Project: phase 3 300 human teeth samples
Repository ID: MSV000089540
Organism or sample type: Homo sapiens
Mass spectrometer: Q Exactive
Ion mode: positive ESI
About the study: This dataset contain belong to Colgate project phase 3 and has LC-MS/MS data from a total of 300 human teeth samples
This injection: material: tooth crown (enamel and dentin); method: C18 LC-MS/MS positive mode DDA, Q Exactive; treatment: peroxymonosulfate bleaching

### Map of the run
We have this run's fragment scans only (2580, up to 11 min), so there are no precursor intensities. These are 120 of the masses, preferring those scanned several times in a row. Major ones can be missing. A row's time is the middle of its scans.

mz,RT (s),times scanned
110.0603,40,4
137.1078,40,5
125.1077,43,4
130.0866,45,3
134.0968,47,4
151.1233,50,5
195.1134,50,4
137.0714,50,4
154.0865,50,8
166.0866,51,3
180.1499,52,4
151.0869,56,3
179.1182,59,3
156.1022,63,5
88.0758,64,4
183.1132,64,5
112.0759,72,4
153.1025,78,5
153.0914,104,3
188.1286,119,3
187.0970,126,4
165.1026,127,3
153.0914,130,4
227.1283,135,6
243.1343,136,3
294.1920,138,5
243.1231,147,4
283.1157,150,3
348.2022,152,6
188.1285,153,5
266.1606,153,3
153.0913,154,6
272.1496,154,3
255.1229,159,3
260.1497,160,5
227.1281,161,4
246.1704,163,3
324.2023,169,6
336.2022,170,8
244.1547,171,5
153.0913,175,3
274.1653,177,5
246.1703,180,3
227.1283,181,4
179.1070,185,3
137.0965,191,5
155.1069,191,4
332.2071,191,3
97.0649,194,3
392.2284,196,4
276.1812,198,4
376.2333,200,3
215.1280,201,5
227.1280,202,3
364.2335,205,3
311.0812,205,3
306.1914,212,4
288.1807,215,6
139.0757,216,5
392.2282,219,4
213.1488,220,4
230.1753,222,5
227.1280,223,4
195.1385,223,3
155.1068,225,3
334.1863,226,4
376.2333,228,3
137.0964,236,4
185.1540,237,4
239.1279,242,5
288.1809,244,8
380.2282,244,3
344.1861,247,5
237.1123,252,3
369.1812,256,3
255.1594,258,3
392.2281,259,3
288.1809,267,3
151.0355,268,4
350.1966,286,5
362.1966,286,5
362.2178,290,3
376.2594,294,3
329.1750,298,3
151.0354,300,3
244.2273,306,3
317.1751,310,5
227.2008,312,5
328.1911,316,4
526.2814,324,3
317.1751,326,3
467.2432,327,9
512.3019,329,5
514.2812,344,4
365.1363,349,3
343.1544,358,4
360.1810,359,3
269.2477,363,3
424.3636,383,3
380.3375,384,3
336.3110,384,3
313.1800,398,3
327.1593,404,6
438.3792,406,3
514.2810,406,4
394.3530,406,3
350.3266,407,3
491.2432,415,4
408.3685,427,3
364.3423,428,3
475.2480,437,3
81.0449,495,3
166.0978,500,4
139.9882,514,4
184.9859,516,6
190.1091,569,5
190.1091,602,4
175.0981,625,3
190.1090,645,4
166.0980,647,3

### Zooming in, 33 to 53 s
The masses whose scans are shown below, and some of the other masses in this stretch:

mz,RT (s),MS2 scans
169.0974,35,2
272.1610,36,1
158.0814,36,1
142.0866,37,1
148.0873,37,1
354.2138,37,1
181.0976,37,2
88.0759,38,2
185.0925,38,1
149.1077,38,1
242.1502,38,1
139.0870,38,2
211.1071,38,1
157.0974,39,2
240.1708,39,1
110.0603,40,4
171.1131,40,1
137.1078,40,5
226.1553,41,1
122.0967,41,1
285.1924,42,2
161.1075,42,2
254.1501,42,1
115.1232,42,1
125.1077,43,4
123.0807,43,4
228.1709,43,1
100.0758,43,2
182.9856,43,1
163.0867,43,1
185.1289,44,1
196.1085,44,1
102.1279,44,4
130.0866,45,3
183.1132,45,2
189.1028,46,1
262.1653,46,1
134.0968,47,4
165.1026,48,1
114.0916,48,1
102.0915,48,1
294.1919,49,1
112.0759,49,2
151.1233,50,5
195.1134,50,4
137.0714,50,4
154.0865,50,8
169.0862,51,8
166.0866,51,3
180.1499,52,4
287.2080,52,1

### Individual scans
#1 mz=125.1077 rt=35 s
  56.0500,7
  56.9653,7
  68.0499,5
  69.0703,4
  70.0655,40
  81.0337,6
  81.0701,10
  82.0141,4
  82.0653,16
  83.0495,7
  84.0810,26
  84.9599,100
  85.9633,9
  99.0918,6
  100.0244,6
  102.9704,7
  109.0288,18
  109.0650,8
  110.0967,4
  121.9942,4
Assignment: The ion is C7H13N2+. Some main peaks are unassigned, so the spectrum may be mixed.

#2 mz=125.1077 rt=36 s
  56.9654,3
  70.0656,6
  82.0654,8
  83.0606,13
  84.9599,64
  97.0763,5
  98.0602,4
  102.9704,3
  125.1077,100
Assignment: Best ion formula, uncertain: C7H13N2+.

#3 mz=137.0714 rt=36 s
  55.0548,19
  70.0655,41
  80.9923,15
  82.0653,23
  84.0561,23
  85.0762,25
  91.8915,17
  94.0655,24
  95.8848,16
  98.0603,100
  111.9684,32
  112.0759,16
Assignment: Best ion formula, uncertain: C7H9N2O+.
Peaks:
- 55.0548 C4H7+ (C3H2N2O lost)
- 70.0655 C4H8N+ (C3HNO lost)
- 82.0653 C5H8N+ (C2HNO lost)
- 94.0655 C6H8N+ (HNCO lost)
- 98.0603 C5H8NO+ (C2HN lost)

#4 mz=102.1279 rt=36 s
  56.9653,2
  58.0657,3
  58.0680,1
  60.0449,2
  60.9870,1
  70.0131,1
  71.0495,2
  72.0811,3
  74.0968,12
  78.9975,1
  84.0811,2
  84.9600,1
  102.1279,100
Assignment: Tentatively Triethylamine, CCN(CC)CC (C6H15N, [M+H]+). Likely class: Organonitrogen compounds. A better scan would help confirm this.
Candidates for C6H15N [M+H]+, with the chance of each:
- Triethylamine, CCN(CC)CC: 0.52
- other: 0.48
Peaks:
- 58.0657 C3H8N+ (C3H8 lost)
- 72.0811 C4H10N+ (C2H6 lost)
- 74.0968 C4H12N+ (C2H4 lost)
- 102.1279 precursor

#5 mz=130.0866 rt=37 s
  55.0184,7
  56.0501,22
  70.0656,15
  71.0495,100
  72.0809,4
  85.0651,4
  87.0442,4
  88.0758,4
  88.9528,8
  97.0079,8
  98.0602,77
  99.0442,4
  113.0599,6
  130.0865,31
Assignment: Likely formula C6H11NO2 ([M+H]+, ion C6H12NO2+).
Peaks:
- 55.0184 C3H3O+ (C3H9NO lost)
- 56.0501 C3H6N+ (C3H6O2 lost)
- 70.0656 C4H8N+ (C2H4O2 lost)
- 71.0495 C4H7O+ (C2H5NO lost)
- 72.0809 C4H10N+ (C2H2O2 lost)
- 85.0651 C5H9O+ (CH3NO lost)
- 87.0442 C4H7O2+ (C2H5N lost)
- 88.0758 C4H10NO+ (C2H2O lost)
- 98.0602 C5H8NO+ (CH4O lost)
- 99.0442 C5H7O2+ (CH5N lost)
- 113.0599 C6H9O2+ (NH3 lost)
- 130.0865 precursor

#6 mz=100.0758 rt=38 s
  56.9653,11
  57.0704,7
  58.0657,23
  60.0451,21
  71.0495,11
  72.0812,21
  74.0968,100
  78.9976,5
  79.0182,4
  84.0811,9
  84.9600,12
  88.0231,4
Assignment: The ion is C5H10NO+. Some main peaks are unassigned, so the spectrum may be mixed.

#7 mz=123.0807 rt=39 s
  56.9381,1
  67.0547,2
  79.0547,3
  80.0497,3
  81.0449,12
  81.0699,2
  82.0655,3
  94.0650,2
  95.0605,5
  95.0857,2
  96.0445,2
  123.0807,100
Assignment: Likely formula C8H10O ([M+H]+, ion C8H11O+).

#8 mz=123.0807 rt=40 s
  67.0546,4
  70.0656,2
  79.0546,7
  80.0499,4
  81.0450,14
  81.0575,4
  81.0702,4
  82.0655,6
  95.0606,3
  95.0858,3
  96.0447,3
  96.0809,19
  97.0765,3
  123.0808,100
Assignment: Neutral losses: CO to 95.0858, C2H2O to 81.0702. Fragments with one fitting formula: 95.0858 C7H11+, 95.0606 C5H7N2+, 82.0655 C5H8N+, 81.0702 C6H9+, 81.0450 C4H5N2+, 80.0499 C5H6N+, 79.0546 C6H7+, 67.0546 C5H7+. Formula: undetermined. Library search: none.

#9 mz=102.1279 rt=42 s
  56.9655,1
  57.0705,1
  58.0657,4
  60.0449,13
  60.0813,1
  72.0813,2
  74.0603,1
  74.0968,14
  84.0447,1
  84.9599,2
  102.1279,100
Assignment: Best ion formula, uncertain: C6H16N+. Likely class: Organonitrogen compounds.
Candidates for C6H15N [M+H]+, with the chance of each:
- Triethylamine, CCN(CC)CC: 0.39
- other: 0.61
Peaks:
- 57.0705 C4H9+ (C2H7N lost)
- 58.0657 C3H8N+ (C3H8 lost)
- 60.0813 C3H10N+ (C3H6 lost)
- 72.0813 C4H10N+ (C2H6 lost)
- 74.0968 C4H12N+ (C2H4 lost)
- 102.1279 precursor

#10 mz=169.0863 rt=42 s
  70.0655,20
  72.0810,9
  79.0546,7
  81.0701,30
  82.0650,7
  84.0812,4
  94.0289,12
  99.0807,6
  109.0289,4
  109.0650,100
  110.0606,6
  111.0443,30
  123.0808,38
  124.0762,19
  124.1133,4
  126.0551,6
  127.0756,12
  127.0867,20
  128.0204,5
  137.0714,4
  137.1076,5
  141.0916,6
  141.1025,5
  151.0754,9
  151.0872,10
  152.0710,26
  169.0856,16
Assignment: Neutral losses: C2H2O to 127.0756, C2H4O2 to 109.0650. Fragments with one fitting formula: 141.0916 C8H13O2+, 127.0867 C6H11N2O+, 127.0756 C7H11O2+, 126.0551 C6H8NO2+, 124.0762 C7H10NO+, 111.0443 C6H7O2+, 110.0606 C6H8NO+, 109.0650 C7H9O+, 99.0807 C6H11O+, 94.0289 C5H4NO+, 81.0701 C6H9+, 79.0546 C6H7+. Formula: undetermined. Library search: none.

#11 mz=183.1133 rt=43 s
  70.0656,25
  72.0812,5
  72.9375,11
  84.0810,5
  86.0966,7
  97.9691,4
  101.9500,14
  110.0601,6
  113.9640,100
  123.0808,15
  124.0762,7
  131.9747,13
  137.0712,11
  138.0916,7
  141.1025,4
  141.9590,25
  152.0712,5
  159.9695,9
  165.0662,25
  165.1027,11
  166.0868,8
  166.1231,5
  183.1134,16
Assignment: Best ion formula, uncertain: C9H15N2O2+. A better scan would help confirm this. Some main peaks are unassigned, so the spectrum may be mixed.

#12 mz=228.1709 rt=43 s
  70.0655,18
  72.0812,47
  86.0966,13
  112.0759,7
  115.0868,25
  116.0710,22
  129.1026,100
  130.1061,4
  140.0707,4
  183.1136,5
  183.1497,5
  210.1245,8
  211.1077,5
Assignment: Best ion formula, uncertain: C11H22N3O2+. Likely class: Carboxylic acids and derivatives.
Peaks:
- 70.0655 C4H8N+
- 72.0812 C4H10N+
- 86.0966 C5H12N+
- 112.0759 C6H10NO+
- 115.0868 C5H11N2O+
- 116.0710 C5H10NO2+
- 129.1026 C6H13N2O+ (C5H9NO lost)
- 140.0707 C7H10NO2+ (C4H12N2 lost)
- 183.1136 C9H15N2O2+ (C2H7N lost)
- 183.1497 C10H19N2O+ (CH3NO lost)

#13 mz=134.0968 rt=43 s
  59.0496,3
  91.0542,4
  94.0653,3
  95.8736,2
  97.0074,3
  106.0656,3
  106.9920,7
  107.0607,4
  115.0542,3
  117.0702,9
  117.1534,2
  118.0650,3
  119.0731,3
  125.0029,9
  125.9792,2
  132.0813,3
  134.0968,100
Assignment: The ion is C9H12N+.

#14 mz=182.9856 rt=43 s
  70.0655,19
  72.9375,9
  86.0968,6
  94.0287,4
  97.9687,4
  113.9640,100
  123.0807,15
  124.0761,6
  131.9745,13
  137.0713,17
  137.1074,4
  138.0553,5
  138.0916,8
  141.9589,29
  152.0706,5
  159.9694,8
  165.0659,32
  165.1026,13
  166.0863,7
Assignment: Likely iron adduct ion: FeC5H7N2O2+.

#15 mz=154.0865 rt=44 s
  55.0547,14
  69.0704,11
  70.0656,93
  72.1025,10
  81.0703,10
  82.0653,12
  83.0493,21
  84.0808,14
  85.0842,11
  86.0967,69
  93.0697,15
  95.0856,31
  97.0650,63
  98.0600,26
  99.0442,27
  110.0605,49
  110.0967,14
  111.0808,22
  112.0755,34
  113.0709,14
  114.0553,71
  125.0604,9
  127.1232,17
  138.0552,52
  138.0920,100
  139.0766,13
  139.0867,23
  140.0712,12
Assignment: Best ion formula, uncertain: C8H12NO2+.
Peaks:
- 55.0547 C4H7+ (C4H5NO2 lost)
- 69.0704 C5H9+ (C3H3NO2 lost)
- 70.0656 C4H8N+ (C4H4O2 lost)
- 81.0703 C6H9+ (C2H3NO2 lost)
- 82.0653 C5H8N+ (C3H4O2 lost)
- 83.0493 C5H7O+ (C3H5NO lost)
- 84.0808 C5H10N+ (C3H2O2 lost)
- 93.0697 C7H9+ (CH3NO2 lost)
- 95.0856 C7H11+ (CHNO2 lost)
- 97.0650 C6H9O+ (C2H3NO lost)
- 98.0600 C5H8NO+ (C3H4O lost)
- 99.0442 C5H7O2+ (C3H5N lost)
- 110.0605 C6H8NO+ (C2H4O lost)
- 110.0967 C7H12N+ (CO2 lost)
- 111.0808 C7H11O+ (HNCO lost)
- 112.0755 C6H10NO+ (C2H2O lost)
- 114.0553 C5H8NO2+ (C3H4 lost)
- 125.0604 C7H9O2+ (CH3N lost)
- 138.0552 C7H8NO2+ (CH4 lost)
- 140.0712 C7H10NO2+ (CH2 lost)

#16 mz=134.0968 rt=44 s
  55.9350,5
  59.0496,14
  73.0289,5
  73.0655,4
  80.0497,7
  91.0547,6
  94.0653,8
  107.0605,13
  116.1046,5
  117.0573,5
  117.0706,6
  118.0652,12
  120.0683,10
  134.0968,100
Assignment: The ion is C9H12N+.

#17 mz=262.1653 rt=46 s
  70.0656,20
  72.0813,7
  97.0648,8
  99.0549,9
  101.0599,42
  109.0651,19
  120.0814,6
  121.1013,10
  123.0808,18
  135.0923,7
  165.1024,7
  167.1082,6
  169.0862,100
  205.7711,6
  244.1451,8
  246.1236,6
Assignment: Likely formula C12H20O5 ([M+NH4]+, ion C12H24NO5+).
Peaks:
- 97.0648 C6H9O+
- 101.0599 C5H9O2+
- 109.0651 C7H9O+
- 121.1013 C9H13+
- 169.0862 C9H13O3+

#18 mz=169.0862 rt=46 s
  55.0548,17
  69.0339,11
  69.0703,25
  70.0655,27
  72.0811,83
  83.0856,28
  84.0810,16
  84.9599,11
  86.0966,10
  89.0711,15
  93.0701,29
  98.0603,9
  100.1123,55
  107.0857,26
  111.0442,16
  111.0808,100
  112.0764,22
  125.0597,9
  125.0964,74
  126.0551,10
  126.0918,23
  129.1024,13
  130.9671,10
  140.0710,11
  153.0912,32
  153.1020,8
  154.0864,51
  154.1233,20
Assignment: Neutral losses: CO2 to 125.0964, C3H2O3 to 83.0856. Fragments with one fitting formula: 140.0710 C7H10NO2+, 126.0551 C6H8NO2+, 125.0964 C8H13O+, 112.0764 C6H10NO+, 111.0808 C7H11O+, 111.0442 C6H7O2+, 107.0857 C8H11+, 98.0603 C5H8NO+, 93.0701 C7H9+, 89.0711 C3H9N2O+, 83.0856 C6H11+, 69.0703 C5H9+, 69.0339 C4H5O+, 55.0548 C4H7+. Formula: undetermined. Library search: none.

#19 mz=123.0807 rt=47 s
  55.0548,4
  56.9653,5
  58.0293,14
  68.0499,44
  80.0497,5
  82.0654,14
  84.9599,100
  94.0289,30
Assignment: The ion is C8H11O+. A better scan would help confirm this. Some main peaks are unassigned, so the spectrum may be mixed.

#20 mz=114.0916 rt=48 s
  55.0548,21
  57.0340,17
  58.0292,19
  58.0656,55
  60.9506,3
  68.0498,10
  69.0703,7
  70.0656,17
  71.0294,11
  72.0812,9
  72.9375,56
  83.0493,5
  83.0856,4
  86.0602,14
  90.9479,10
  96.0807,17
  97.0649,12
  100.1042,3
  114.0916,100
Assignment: The ion is C6H12NO+.
Peaks:
- 55.0548 C4H7+ (C2H5NO lost)
- 57.0340 C3H5O+ (C3H7N lost)
- 58.0292 C2H4NO+ (C4H8 lost)
- 58.0656 C3H8N+ (C3H4O lost)
- 68.0498 C4H6N+ (C2H6O lost)
- 69.0703 C5H9+ (CH3NO lost)
- 70.0656 C4H8N+ (C2H4O lost)
- 72.0812 C4H10N+ (C2H2O lost)
- 83.0493 C5H7O+ (CH5N lost)
- 86.0602 C4H8NO+ (C2H4 lost)
- 96.0807 C6H10N+ (H2O lost)
- 97.0649 C6H9O+ (NH3 lost)
- 114.0916 precursor

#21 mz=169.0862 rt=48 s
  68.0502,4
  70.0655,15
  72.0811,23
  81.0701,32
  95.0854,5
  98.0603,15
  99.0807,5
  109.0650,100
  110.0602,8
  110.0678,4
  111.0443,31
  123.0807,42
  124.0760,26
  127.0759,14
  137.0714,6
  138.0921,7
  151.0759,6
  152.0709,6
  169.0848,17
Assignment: Neutral losses: C2H2O to 127.0759, C2H4O2 to 109.0650. Fragments with one fitting formula: 137.0714 C7H9N2O+, 127.0759 C7H11O2+, 124.0760 C7H10NO+, 111.0443 C6H7O2+, 110.0602 C6H8NO+, 109.0650 C7H9O+, 98.0603 C5H8NO+, 81.0701 C6H9+. Formula: undetermined. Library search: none.

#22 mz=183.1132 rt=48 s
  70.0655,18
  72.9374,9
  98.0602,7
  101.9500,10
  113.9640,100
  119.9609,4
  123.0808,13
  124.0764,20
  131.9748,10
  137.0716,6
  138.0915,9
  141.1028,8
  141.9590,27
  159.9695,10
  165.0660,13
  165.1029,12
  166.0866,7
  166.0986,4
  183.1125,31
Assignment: Best ion formula, uncertain: C9H15N2O2+. A better scan would help confirm this. Some main peaks are unassigned, so the spectrum may be mixed.

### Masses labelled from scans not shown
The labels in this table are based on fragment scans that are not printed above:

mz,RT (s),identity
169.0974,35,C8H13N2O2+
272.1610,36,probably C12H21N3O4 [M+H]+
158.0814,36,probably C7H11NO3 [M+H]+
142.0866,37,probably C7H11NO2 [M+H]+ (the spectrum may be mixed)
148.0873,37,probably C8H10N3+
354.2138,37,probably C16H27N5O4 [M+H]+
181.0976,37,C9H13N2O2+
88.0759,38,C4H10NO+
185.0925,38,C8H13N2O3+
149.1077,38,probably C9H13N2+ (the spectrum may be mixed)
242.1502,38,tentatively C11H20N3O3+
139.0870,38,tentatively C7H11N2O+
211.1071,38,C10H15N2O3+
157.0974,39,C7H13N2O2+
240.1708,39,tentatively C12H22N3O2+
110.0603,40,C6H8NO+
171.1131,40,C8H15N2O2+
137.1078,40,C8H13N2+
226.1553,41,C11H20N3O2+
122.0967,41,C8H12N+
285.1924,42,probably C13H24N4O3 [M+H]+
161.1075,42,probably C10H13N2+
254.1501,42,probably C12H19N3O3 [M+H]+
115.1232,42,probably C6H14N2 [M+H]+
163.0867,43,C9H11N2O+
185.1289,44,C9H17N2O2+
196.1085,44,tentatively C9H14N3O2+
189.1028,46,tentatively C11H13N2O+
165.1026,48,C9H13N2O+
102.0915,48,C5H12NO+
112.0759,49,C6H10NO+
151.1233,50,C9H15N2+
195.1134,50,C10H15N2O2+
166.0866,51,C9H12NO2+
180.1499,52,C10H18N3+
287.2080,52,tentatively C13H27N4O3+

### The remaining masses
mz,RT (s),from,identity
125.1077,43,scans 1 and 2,probably C7H13N2+ (the spectrum may be mixed)
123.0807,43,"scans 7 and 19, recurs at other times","probably C8H10O [M+H]+ (perhaps background, or a peak's tail)"
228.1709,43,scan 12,tentatively C11H22N3O2+
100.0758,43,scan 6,probably C5H10NO+ (the spectrum may be mixed)
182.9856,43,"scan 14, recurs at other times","probably an iron adduct ion (perhaps background, or a peak's tail)"
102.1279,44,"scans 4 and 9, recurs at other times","tentatively Triethylamine, C6H15N [M+H]+, usually a lab contaminant (perhaps background, or a peak's tail)"
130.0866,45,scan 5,probably C6H11NO2 [M+H]+
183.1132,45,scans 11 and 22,tentatively C9H15N2O2+ (the spectrum may be mixed)
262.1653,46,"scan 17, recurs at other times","probably C12H20O5 [M+NH4]+ (perhaps background, or a peak's tail)"
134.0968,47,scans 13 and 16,probably C9H12N+
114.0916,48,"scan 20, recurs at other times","C6H12NO+ (perhaps background, or a peak's tail)"
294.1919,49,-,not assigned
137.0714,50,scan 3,tentatively C7H9N2O+
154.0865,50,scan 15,tentatively C8H12NO2+
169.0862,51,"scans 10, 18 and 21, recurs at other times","not assigned (perhaps background, or a peak's tail)"